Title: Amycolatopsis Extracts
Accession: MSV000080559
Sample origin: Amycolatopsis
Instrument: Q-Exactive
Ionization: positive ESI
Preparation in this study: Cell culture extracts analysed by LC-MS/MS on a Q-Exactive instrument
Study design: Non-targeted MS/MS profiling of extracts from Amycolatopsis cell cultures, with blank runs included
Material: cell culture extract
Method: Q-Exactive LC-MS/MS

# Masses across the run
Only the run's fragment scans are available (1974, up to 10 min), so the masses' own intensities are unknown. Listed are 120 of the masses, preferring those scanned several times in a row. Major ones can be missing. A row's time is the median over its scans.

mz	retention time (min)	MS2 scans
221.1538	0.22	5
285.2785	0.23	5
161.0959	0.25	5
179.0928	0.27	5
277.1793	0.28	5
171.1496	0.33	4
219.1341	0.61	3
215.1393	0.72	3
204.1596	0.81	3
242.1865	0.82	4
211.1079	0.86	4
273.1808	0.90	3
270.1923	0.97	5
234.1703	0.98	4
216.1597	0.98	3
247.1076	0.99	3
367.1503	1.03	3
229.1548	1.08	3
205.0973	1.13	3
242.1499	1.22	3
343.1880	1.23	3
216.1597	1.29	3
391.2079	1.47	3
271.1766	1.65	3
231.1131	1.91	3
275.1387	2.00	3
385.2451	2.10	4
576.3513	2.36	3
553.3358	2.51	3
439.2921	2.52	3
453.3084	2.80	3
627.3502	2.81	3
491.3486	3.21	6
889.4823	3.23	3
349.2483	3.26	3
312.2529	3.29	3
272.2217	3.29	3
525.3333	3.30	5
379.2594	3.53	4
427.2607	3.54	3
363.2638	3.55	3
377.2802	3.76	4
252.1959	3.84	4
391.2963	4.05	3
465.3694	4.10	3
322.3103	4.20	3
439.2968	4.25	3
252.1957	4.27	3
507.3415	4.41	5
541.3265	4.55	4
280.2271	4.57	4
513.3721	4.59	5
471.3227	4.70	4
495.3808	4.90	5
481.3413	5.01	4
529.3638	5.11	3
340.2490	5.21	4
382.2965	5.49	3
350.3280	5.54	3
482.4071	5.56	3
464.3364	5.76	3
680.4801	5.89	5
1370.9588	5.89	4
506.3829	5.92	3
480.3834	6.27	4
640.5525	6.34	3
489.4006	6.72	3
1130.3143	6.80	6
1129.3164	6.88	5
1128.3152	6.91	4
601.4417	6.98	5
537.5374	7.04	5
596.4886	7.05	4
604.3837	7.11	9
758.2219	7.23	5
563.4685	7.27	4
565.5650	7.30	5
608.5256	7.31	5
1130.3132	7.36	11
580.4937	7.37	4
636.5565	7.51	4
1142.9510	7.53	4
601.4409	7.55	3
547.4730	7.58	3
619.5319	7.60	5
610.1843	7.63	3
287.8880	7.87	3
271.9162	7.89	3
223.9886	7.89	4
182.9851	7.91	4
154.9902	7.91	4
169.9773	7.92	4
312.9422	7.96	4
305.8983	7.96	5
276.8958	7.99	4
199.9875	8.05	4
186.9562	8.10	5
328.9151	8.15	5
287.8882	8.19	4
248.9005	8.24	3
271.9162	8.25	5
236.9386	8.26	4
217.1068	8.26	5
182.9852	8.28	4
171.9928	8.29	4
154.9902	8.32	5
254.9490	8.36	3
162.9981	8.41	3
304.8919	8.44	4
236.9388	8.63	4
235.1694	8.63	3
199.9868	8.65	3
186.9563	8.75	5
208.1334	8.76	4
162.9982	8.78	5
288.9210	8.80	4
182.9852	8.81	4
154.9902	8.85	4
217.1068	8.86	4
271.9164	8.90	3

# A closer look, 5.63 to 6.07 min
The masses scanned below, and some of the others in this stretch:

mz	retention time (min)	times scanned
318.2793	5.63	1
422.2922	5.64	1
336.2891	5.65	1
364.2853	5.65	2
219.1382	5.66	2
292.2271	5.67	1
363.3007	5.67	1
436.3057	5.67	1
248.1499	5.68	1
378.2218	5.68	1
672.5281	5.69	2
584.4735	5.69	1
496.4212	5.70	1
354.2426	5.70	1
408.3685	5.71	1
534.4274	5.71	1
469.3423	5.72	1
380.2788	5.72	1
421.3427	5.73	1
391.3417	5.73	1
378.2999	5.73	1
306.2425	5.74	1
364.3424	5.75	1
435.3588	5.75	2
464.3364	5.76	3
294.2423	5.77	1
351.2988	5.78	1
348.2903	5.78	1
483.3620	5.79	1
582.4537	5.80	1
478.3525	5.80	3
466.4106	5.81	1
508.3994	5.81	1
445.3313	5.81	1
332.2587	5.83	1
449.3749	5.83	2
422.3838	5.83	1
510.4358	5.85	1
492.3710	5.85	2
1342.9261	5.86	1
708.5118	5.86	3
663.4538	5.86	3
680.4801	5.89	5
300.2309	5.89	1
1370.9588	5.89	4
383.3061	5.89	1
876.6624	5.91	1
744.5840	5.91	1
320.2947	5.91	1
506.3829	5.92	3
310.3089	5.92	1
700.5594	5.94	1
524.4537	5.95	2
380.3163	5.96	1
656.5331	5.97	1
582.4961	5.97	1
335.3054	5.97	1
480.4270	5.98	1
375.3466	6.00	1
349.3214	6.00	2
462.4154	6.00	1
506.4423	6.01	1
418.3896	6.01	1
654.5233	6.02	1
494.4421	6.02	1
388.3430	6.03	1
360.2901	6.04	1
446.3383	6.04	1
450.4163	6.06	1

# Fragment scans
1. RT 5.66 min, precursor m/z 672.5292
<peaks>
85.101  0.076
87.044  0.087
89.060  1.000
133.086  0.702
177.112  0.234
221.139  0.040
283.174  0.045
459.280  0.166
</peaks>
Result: Likely formula C34H70O11 ([M+NH4]+, ion C34H74NO11+).
Structure candidates for C34H70O11 [M+NH4]+, most likely first:
  CCCCCCCCCCCCCCOCCOCCOCCOCCOCCOCCOCCOCCOCCOCCO (0.28)
  CCCCCCCCCCCCC(C)OCCOCCOCCOCCOCCOCCOCCOCCOCCOCCO (in silico) (0.05)
  something else (0.67)
Assigned peaks:
  85.101 C6H13+
  87.044 C4H7O2+
  89.060 C4H9O2+
  133.086 C6H13O3+
  177.112 C8H17O4+
  221.139 C10H21O5+
  283.174 C12H27O7+
  459.280 C20H43O11+

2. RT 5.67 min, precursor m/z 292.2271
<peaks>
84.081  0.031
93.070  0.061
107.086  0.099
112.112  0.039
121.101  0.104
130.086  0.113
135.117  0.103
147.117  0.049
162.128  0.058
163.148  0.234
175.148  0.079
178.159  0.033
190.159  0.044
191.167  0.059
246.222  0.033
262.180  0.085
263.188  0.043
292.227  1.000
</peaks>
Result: Ion formula C18H30NO2+; adduct and structure open.
Assigned peaks:
  84.081 C5H10N+
  93.070 C7H9+
  107.086 C8H11+
  112.112 C7H14N+
  121.101 C9H13+
  130.086 C6H12NO2+
  135.117 C10H15+
  147.117 C11H15+
  162.128 C11H16N+
  163.148 C12H19+
  175.148 C13H19+
  178.159 C12H20N+
  190.159 C13H20N+
  191.167 C13H21N+•
  246.222 C17H28N+ loss of CH2O2
  262.180 C16H24NO2+ loss of C2H6
  263.188 C16H25NO2+•
  292.227 C18H30NO2+ (precursor)

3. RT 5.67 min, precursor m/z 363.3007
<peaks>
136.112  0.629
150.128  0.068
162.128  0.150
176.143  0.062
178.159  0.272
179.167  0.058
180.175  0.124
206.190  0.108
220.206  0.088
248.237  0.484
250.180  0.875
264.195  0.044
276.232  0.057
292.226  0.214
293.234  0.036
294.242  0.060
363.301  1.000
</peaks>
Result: Likely formula C22H38N2O2 ([M+H]+, ion C22H39N2O2+).
Assigned peaks:
  136.112 C9H14N+
  150.128 C10H16N+
  162.128 C11H16N+
  176.143 C12H18N+
  178.159 C12H20N+
  180.175 C12H22N+
  206.190 C14H24N+
  220.206 C15H26N+
  248.237 C17H30N+
  250.180 C15H24NO2+
  264.195 C16H26NO2+ loss of C6H13N
  276.232 C18H30NO+ loss of C4H9NO
  292.226 C18H30NO2+ loss of C4H9N
  294.242 C18H32NO2+ loss of C4H7N
  363.301 C22H39N2O2+ (precursor)

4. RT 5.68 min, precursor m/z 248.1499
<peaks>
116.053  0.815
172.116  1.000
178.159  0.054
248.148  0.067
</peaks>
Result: Likely formula C12H25NS2 ([M+H]+, ion C12H26NS2+).
Structure candidates for C12H25NS2 [M+H]+, most likely first:
  propyl N,N-bis(2-methylpropyl)carbamodithioate, CCCSC(=S)N(CC(C)C)CC(C)C (0.12)
  propyl N,N-dibutylcarbamodithioate, CCCCN(CCCC)C(=S)SCCC (0.05)
  something else (0.83)
Assigned peaks:
  116.053 C5H10NS+
  172.116 C9H18NS+ loss of C3H8S
  248.148 C12H26NS2+ (precursor)

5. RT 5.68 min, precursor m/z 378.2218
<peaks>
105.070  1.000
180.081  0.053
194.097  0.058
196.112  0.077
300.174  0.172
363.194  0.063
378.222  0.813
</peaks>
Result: Likely formula C28H27N ([M+H]+, ion C28H28N+). Likely class: Benzene and substituted derivatives.
Structure candidates for C28H27N [M+H]+, most likely first:
  4-(1-phenylethyl)-N-[4-(1-phenylethyl)phenyl]aniline, CC(c1ccccc1)c1ccc(Nc2ccc(C(C)c3ccccc3)cc2)cc1 (0.30)
  2-(1-phenylethyl)-N-[2-(1-phenylethyl)phenyl]aniline, CC(c1ccccc1)c1ccccc1Nc1ccccc1C(C)c1ccccc1 (0.11)
  3-(1-phenylethyl)-N-[3-(1-phenylethyl)phenyl]aniline, CC(c1ccccc1)c1cccc(Nc2cccc(C(C)c3ccccc3)c2)c1 (0.06)
  something else (0.53)
Assigned peaks:
  105.070 C8H9+
  180.081 C13H10N+
  194.097 C14H12N+
  196.112 C14H14N+
  300.174 C22H22N+ loss of C6H6
  378.222 C28H28N+ (precursor)

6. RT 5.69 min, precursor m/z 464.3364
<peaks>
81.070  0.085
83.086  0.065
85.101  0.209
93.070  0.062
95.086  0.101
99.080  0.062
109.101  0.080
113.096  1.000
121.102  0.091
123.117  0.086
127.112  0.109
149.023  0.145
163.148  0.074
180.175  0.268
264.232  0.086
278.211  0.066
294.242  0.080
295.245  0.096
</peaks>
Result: Best ion formula, uncertain: C27H46NO5+.
Assigned peaks:
  81.070 C6H9+
  83.086 C6H11+
  85.101 C6H13+
  93.070 C7H9+
  95.086 C7H11+
  99.080 C6H11O+
  109.101 C8H13+
  113.096 C7H13O+
  121.102 C9H13+
  123.117 C9H15+
  127.112 C8H15O+
  149.023 C8H5O3+
  163.148 C12H19+
  180.175 C12H22N+
  264.232 C17H30NO+
  278.211 C17H28NO2+
  294.242 C18H32NO2+

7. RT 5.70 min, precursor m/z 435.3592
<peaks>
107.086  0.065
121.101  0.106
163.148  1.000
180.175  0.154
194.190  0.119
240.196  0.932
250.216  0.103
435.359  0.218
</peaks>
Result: Best ion formula, uncertain: C29H48NaO+. This ion alone may not settle the call.

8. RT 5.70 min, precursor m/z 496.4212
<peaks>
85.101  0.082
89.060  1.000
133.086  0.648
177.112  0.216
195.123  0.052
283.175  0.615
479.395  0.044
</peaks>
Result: Likely formula C26H54O7 ([M+NH4]+, ion C26H58NO7+).
Assigned peaks:
  85.101 C6H13+
  195.123 C8H19O5+
  283.175 C12H27O7+
  479.395 C26H55O7+ loss of NH3

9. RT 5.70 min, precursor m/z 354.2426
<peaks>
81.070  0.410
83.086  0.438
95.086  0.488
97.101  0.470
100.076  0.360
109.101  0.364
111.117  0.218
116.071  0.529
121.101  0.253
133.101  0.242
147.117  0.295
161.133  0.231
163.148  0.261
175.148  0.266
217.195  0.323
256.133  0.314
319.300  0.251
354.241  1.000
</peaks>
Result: Best ion formula, uncertain: C23H32NO2+.
Assigned peaks:
  81.070 C6H9+
  83.086 C6H11+
  95.086 C7H11+
  97.101 C7H13+
  100.076 C5H10NO+
  109.101 C8H13+
  111.117 C8H15+
  116.071 C5H10NO2+
  121.101 C9H13+
  133.101 C10H13+
  147.117 C11H15+
  161.133 C12H17+
  163.148 C12H19+
  175.148 C13H19+
  217.195 C16H25+
  256.133 C16H18NO2+ loss of C7H14
  354.241 C23H32NO2+ (precursor)

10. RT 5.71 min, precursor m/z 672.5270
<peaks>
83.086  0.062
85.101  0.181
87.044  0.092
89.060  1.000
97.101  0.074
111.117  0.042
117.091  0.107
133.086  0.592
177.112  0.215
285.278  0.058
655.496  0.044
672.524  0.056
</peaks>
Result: Likely formula C34H70O11 ([M+NH4]+, ion C34H74NO11+).
Structure candidates for C34H70O11 [M+NH4]+, most likely first:
  CCCCCCCCCCCCCCOCCOCCOCCOCCOCCOCCOCCOCCOCCOCCO (0.50)
  something else (0.50)
Assigned peaks:
  83.086 C6H11+
  85.101 C6H13+
  87.044 C4H7O2+
  89.060 C4H9O2+
  97.101 C7H13+
  111.117 C8H15+
  117.091 C6H13O2+
  133.086 C6H13O3+
  177.112 C8H17O4+
  285.278 C18H37O2+
  655.496 C34H71O11+ loss of NH3
  672.524 C34H74NO11+ (precursor)

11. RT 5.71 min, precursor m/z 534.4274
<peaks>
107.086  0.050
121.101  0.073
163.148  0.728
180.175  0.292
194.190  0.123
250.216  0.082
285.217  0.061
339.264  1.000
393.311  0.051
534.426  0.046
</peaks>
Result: Tentative formulas, best first: C31H56N3O4+ 0.68. The first would be C31H55N3O4 as [M+H]+. Under C31H56N3O4+: fragment formulas: 393.311 C23H41N2O3+, 339.264 C19H35N2O3+, 285.217 C15H29N2O3+, 250.216 C16H28NO+, 194.190 C13H24N+, 180.175 C12H22N+, 163.148 C12H19+, 121.101 C9H13+, 107.086 C8H11+. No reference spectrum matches.

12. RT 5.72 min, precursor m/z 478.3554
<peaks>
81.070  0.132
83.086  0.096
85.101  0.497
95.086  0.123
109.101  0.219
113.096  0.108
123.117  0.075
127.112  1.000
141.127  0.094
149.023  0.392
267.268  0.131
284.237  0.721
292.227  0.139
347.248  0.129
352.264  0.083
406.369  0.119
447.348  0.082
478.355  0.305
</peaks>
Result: Best ion formula, uncertain: C28H48NO5+. This scan alone may not settle the call.
Assigned peaks:
  81.070 C6H9+
  83.086 C6H11+
  85.101 C6H13+
  95.086 C7H11+
  109.101 C8H13+
  113.096 C7H13O+
  123.117 C9H15+
  127.112 C8H15O+
  141.127 C9H17O+
  149.023 C8H5O3+
  267.268 C18H35O+
  284.237 C20H30N+
  292.227 C18H30NO2+
  406.369 C26H48NO2+ loss of C2O3
  478.355 C28H48NO5+ (precursor)

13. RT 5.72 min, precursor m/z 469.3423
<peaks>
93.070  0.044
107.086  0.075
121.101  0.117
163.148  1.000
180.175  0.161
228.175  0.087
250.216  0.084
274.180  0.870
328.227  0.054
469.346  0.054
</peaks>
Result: Likely formula C29H44N2O3 ([M+H]+, ion C29H45N2O3+).
Assigned peaks:
  93.070 C7H9+
  107.086 C8H11+
  121.101 C9H13+
  163.148 C12H19+
  180.175 C12H22N+
  228.175 C16H22N+
  250.216 C16H28NO+
  274.180 C17H24NO2+
  328.227 C21H30NO2+
  469.346 C29H45N2O3+ (precursor)

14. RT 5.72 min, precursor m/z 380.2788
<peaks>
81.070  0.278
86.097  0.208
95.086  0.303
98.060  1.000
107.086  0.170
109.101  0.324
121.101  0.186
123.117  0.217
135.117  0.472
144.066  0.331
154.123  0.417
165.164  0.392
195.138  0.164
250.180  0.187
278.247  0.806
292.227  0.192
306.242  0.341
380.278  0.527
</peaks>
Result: Best ion formula, uncertain: C22H38NO4+.
Assigned peaks:
  81.070 C6H9+
  86.097 C5H12N+
  95.086 C7H11+
  98.060 C5H8NO+
  107.086 C8H11+
  109.101 C8H13+
  121.101 C9H13+
  123.117 C9H15+
  135.117 C10H15+
  144.066 C6H10NO3+
  154.123 C9H16NO+
  165.164 C12H21+
  195.138 C12H19O2+
  250.180 C15H24NO2+
  278.247 C18H32NO+
  292.227 C18H30NO2+ loss of C4H8O2
  306.242 C19H32NO2+ loss of C3H6O2
  380.278 C22H38NO4+ (precursor)

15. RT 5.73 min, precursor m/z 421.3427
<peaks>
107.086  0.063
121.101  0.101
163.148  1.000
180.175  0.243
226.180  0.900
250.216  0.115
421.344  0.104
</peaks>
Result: Best ion formula, uncertain: C25H45N2O3+.
Assigned peaks:
  107.086 C8H11+
  121.101 C9H13+
  163.148 C12H19+
  180.175 C12H22N+
  226.180 C13H24NO2+
  250.216 C16H28NO+
  421.344 C25H45N2O3+ (precursor)

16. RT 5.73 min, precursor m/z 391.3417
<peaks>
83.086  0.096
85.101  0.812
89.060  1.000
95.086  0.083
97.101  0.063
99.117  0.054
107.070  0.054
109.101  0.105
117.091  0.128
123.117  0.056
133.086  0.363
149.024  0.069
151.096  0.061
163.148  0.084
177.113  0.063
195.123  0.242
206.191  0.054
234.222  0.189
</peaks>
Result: Likely formula C22H46O5 ([M+H]+, ion C22H47O5+). Likely class: Organooxygen compounds.
Structure candidates for C22H46O5 [M+H]+, most likely first:
  2-[2-[2-(2-tetradecoxyethoxy)ethoxy]ethoxy]ethanol, CCCCCCCCCCCCCCOCCOCCOCCOCCO (0.37)
  something else (0.63)
Assigned peaks:
  83.086 C6H11+
  85.101 C6H13+
  95.086 C7H11+
  97.101 C7H13+
  99.117 C7H15+
  107.070 C4H11O3+
  109.101 C8H13+
  117.091 C6H13O2+
  123.117 C9H15+
  151.096 C6H15O4+
  163.148 C12H19+
  195.123 C8H19O5+

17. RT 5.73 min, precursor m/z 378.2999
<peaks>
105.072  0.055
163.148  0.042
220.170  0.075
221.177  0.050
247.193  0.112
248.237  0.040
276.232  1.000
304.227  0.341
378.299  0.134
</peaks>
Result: Best ion formula, uncertain: C23H40NO3+.
Assigned peaks:
  163.148 C12H19+
  220.170 C14H22NO+
  247.193 C16H25NO+•
  248.237 C17H30N+
  276.232 C18H30NO+
  304.227 C19H30NO2+ loss of C4H10O
  378.299 C23H40NO3+ (precursor)

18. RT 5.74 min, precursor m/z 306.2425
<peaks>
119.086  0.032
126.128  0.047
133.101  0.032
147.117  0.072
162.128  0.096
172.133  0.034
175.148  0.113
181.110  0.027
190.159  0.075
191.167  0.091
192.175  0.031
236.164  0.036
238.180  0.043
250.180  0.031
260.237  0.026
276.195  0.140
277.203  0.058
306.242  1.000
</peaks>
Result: Ion formula C19H32NO2+; adduct and structure open.
Assigned peaks:
  119.086 C9H11+
  126.128 C8H16N+
  133.101 C10H13+
  147.117 C11H15+
  162.128 C11H16N+
  172.133 C9H18NO2+
  175.148 C13H19+
  181.110 C10H15NO2+•
  190.159 C13H20N+
  191.167 C13H21N+•
  192.175 C13H22N+
  236.164 C14H22NO2+ loss of C5H10
  238.180 C14H24NO2+ loss of C5H8
  250.180 C15H24NO2+ loss of C4H8
  260.237 C18H30N+ loss of CH2O2
  276.195 C17H26NO2+ loss of C2H6
  277.203 C17H27NO2+•
  306.242 C19H32NO2+ (precursor)

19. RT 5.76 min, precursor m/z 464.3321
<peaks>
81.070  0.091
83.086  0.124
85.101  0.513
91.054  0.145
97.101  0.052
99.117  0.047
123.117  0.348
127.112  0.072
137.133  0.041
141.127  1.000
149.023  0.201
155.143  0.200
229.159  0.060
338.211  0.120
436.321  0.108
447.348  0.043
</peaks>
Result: By mass alone: 123.117 C9H15+, 97.101 C7H13+, 91.054 C7H7+, 85.101 C6H13+, 83.086 C6H11+, 81.070 C6H9+. No confident formula. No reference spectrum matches.

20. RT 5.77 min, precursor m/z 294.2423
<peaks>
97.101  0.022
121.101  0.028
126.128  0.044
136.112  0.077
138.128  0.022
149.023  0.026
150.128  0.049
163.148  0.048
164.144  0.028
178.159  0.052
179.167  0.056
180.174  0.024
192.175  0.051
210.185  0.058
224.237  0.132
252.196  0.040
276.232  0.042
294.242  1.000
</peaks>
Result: Ion formula C18H32NO2+; adduct and structure open.
Assigned peaks:
  97.101 C7H13+
  121.101 C9H13+
  126.128 C8H16N+
  136.112 C9H14N+
  138.128 C9H16N+
  150.128 C10H16N+
  163.148 C12H19+
  164.144 C11H18N+
  178.159 C12H20N+
  180.174 C12H22N+
  192.175 C13H22N+
  210.185 C13H24NO+ loss of C5H8O
  224.237 C15H30N+ loss of C3H2O2
  252.196 C15H26NO2+ loss of C3H6
  276.232 C18H30NO+ loss of H2O
  294.242 C18H32NO2+ (precursor)

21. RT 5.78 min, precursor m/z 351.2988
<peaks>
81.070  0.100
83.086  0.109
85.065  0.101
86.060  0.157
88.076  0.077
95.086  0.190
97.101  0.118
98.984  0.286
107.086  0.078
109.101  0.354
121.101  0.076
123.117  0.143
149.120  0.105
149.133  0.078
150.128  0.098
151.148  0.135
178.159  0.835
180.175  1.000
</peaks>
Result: By mass alone: 151.148 C11H19+, 150.128 C10H16N+, 149.133 C11H17+, 123.117 C9H15+, 121.101 C9H13+, 109.101 C8H13+, 107.086 C8H11+, 97.101 C7H13+, 95.086 C7H11+, 88.076 C4H10NO+, 86.060 C4H8NO+, 85.065 C5H9O+, 83.086 C6H11+, 81.070 C6H9+. Tentative formulas, best first: C21H39N2O2+ 0.08. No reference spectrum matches.

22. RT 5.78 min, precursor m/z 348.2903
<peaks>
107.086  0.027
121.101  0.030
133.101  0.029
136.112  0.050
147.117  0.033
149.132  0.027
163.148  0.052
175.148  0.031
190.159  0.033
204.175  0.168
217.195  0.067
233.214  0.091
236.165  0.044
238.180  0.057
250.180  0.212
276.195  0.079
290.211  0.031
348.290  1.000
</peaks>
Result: Ion formula C22H38NO2+; adduct and structure open.
Assigned peaks:
  107.086 C8H11+
  121.101 C9H13+
  133.101 C10H13+
  136.112 C9H14N+
  147.117 C11H15+
  149.132 C11H17+
  163.148 C12H19+
  175.148 C13H19+
  190.159 C13H20N+
  204.175 C14H22N+
  217.195 C16H25+
  233.214 C16H27N+•
  236.165 C14H22NO2+
  238.180 C14H24NO2+
  250.180 C15H24NO2+ loss of C7H14
  276.195 C17H26NO2+ loss of C5H12
  290.211 C18H28NO2+ loss of C4H10
  348.290 C22H38NO2+ (precursor)

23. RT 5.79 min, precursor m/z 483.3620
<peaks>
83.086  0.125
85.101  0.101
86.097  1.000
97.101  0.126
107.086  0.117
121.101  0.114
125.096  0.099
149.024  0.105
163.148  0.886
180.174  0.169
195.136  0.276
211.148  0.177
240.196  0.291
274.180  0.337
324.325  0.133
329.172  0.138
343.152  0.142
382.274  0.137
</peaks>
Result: By mass alone: 163.148 C12H19+, 121.101 C9H13+, 107.086 C8H11+, 97.101 C7H13+, 86.097 C5H12N+, 85.101 C6H13+, 83.086 C6H11+. No confident formula. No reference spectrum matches.

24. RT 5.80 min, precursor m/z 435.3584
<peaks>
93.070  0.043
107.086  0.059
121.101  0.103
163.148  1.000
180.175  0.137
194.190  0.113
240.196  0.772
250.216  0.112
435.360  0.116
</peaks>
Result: C26H47N2O3+ fits the precursor's mass; [M+H]+ of C26H46N2O3. Structure not assigned.
Assigned peaks:
  93.070 C7H9+
  107.086 C8H11+
  121.101 C9H13+
  163.148 C12H19+
  180.175 C12H22N+
  194.190 C13H24N+
  240.196 C14H26NO2+
  250.216 C16H28NO+
  435.360 C26H47N2O3+ (precursor)

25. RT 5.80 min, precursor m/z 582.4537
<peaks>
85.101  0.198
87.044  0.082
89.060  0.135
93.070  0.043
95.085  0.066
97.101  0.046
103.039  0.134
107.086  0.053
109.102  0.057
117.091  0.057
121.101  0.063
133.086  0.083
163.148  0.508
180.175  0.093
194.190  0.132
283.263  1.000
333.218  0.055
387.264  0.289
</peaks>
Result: By mass alone: 163.148 C12H19+, 121.101 C9H13+, 109.102 C8H13+, 107.086 C8H11+, 103.039 C4H7O3+, 95.085 C7H11+, 89.060 C4H9O2+, 87.044 C4H7O2+, 85.101 C6H13+. Tentative formulas, best first: C37H60NO4+ 0.36. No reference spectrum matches.

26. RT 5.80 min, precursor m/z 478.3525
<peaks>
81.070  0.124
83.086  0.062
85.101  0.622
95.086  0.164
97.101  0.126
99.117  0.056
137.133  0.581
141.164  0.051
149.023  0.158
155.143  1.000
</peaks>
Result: Ion formula C28H48NO5+; adduct and structure open.
Assigned peaks:
  81.070 C6H9+
  83.086 C6H11+
  85.101 C6H13+
  95.086 C7H11+
  97.101 C7H13+
  99.117 C7H15+
  137.133 C10H17+
  141.164 C10H21+
  149.023 C8H5O3+
  155.143 C10H19O+

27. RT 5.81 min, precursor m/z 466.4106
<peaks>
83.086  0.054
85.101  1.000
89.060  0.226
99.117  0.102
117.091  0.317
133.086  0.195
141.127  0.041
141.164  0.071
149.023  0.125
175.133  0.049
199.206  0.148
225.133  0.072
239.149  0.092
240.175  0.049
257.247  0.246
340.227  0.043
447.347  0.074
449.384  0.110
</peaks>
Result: Likely formula C25H52O6 ([M+NH4]+, ion C25H56NO6+).
Structure candidates for C25H52O6 [M+NH4]+, most likely first:
  CCCCCCCCCCOCC(C)OCC(C)OCC(C)OCC(C)OCC(C)O (in silico) (0.19)
  CCCCCCCCCCOC(C)COC(C)COC(C)COC(C)COC(C)CO (0.04)
  something else (0.77)
Assigned peaks:
  83.086 C6H11+
  85.101 C6H13+
  99.117 C7H15+
  117.091 C6H13O2+
  141.127 C9H17O+
  141.164 C10H21+
  175.133 C9H19O3+
  199.206 C13H27O+
  225.133 C9H21O6+
  239.149 C10H23O6+
  449.384 C25H53O6+ loss of NH3

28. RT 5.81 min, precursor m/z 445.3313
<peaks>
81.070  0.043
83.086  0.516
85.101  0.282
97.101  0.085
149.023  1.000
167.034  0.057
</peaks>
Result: Level 3: related to the [M+H]+ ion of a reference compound, CC(CC(=O)OCC=CCO)C1CCC2C3CCC4CC(O)CCC4(C)C3CCC12C, with +C (+12.0000 Da). Formula C28H44O4, [M+H]+.
Assigned peaks:
  83.086 C6H11+
  85.101 C6H13+
  97.101 C7H13+
  149.023 C8H5O3+
  167.034 C8H7O4+

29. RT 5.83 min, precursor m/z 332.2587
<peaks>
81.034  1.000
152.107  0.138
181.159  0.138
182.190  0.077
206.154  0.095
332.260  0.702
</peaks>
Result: Likely formula C21H33NO2 ([M+H]+, ion C21H34NO2+).
Structure candidates, most likely first:
  CCC(=O)N(CCC(C(C)C)C1CCOC(C)(C)C1)Cc1ccco1 as [M+H-H2O]+ (0.17)
  CC(=O)N(CCC1(CCC(C)C)CCOC(C)(C)C1)Cc1ccco1 as [M+H-H2O]+ (0.07)
  CC(=CCCc1ccoc1)CCC=C(C)CCCN1CCOCC1 as [M+H]+ (0.03)
  something else (0.73)
Assigned peaks:
  81.034 C5H5O+
  152.107 C9H14NO+
  181.159 C12H21O+
  182.190 C12H24N+
  206.154 C13H20NO+
  332.260 C21H34NO2+ (precursor)

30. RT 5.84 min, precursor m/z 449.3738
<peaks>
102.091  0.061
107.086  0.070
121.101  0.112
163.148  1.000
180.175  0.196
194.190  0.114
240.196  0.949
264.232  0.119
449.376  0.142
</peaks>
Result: Best ion formula, uncertain: C27H49N2O3+.
Assigned peaks:
  102.091 C5H12NO+
  107.086 C8H11+
  121.101 C9H13+
  163.148 C12H19+
  180.175 C12H22N+
  194.190 C13H24N+
  240.196 C14H26NO2+
  264.232 C17H30NO+
  449.376 C27H49N2O3+ (precursor)

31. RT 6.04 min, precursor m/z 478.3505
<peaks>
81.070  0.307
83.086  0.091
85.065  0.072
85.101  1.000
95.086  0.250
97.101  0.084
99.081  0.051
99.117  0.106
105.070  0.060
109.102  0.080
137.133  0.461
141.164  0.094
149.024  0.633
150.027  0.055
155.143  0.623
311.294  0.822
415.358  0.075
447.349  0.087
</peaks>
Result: Ion formula C28H48NO5+; adduct and structure open.
Assigned peaks:
  81.070 C6H9+
  83.086 C6H11+
  85.065 C5H9O+
  85.101 C6H13+
  95.086 C7H11+
  97.101 C7H13+
  99.081 C6H11O+
  99.117 C7H15+
  105.070 C8H9+
  109.102 C8H13+
  137.133 C10H17+
  141.164 C10H21+
  149.024 C8H5O3+
  155.143 C10H19O+
  311.294 C20H39O2+

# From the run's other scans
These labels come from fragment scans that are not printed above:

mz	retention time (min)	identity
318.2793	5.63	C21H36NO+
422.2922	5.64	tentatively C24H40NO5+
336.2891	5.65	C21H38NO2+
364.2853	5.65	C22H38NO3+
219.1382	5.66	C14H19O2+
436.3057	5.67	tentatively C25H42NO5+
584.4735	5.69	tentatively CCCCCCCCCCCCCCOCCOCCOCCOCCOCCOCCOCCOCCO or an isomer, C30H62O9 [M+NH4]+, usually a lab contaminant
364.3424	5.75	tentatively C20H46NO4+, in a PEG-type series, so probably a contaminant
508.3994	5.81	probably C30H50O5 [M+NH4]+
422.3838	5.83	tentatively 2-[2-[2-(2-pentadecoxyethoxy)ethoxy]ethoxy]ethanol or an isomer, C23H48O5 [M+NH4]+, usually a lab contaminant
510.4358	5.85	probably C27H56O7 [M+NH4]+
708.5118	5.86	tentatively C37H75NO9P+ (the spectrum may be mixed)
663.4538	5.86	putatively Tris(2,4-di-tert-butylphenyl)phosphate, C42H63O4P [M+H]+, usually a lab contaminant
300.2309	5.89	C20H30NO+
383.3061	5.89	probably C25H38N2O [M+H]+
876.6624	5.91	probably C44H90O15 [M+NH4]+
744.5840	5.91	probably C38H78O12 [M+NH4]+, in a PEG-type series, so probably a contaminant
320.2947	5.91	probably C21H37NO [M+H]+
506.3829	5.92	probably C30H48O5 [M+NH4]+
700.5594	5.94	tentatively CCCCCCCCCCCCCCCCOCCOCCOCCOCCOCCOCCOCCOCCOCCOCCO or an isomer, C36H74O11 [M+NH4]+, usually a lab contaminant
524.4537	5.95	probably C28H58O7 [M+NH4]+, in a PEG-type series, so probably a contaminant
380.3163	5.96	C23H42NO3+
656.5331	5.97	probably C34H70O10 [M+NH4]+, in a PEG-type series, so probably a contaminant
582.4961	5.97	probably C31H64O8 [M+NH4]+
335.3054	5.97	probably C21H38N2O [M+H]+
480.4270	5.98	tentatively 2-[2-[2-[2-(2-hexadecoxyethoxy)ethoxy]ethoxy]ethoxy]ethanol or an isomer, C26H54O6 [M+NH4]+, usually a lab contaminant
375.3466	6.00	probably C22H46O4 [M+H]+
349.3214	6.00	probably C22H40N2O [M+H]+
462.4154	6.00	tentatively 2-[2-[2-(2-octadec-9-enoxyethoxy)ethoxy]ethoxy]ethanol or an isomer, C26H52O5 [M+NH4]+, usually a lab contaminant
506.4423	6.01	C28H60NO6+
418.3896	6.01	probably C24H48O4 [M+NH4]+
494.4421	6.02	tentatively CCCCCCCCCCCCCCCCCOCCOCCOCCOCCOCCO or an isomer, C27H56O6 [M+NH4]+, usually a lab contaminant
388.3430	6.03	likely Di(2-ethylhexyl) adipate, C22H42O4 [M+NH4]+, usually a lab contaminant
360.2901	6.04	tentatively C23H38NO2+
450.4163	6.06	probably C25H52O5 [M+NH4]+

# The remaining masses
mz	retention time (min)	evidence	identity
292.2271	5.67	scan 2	C18H30NO2+
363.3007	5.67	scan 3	probably C22H38N2O2 [M+H]+
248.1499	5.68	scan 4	probably C12H25NS2 [M+H]+
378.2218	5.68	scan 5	probably C28H27N [M+H]+
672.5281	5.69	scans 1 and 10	probably C34H70O11 [M+NH4]+, in a PEG-type series, so probably a contaminant
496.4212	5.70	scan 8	probably C26H54O7 [M+NH4]+, in a PEG-type series, so probably a contaminant
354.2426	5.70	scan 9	tentatively C23H32NO2+
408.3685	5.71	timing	probably [M+NH4]+ of the molecule that gives 391.3417 (C22H46O5)
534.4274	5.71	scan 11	unknown
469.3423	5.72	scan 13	probably C29H44N2O3 [M+H]+
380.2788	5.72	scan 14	tentatively C22H38NO4+
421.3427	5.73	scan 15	tentatively C25H45N2O3+
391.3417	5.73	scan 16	probably C22H46O5 [M+H]+
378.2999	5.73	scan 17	tentatively C23H40NO3+
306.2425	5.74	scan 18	C19H32NO2+
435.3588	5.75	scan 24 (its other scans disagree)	probably C26H46N2O3 [M+H]+
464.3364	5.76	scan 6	tentatively C27H46NO5+
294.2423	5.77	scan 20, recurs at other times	C18H32NO2+ (perhaps background, or a peak's tail)
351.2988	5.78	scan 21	unknown
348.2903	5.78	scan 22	C22H38NO2+
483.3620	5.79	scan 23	unknown
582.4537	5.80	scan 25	unknown
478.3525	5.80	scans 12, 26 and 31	tentatively C28H48NO5+
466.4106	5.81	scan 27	probably C25H52O6 [M+NH4]+
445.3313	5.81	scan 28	probably C28H44O4 [M+H]+
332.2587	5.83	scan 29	probably C21H33NO2 [M+H]+
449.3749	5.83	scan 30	tentatively C27H49N2O3+
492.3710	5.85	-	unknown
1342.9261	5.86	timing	probably [2M+NH4]+ of the molecule that gives 663.4538 (putatively Tris(2,4-di-tert-butylphenyl)phosphate), usually a lab contaminant
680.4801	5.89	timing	probably [M+NH4]+ of the molecule that gives 663.4538 (putatively Tris(2,4-di-tert-butylphenyl)phosphate), usually a lab contaminant
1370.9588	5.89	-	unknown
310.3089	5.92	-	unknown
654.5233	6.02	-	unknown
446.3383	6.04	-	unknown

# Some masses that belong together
- At 5.73 min, 2 masses probably come from one molecule, C22H46O5: 391.3417 [M+H]+ and 408.3685 [M+NH4]+.
- At 5.86 min, 3 masses probably come from one molecule, putatively Tris(2,4-di-tert-butylphenyl)phosphate (C42H63O4P), usually a lab contaminant: 663.4538 [M+H]+, 680.4801 [M+NH4]+ and 1342.9261 [2M+NH4]+.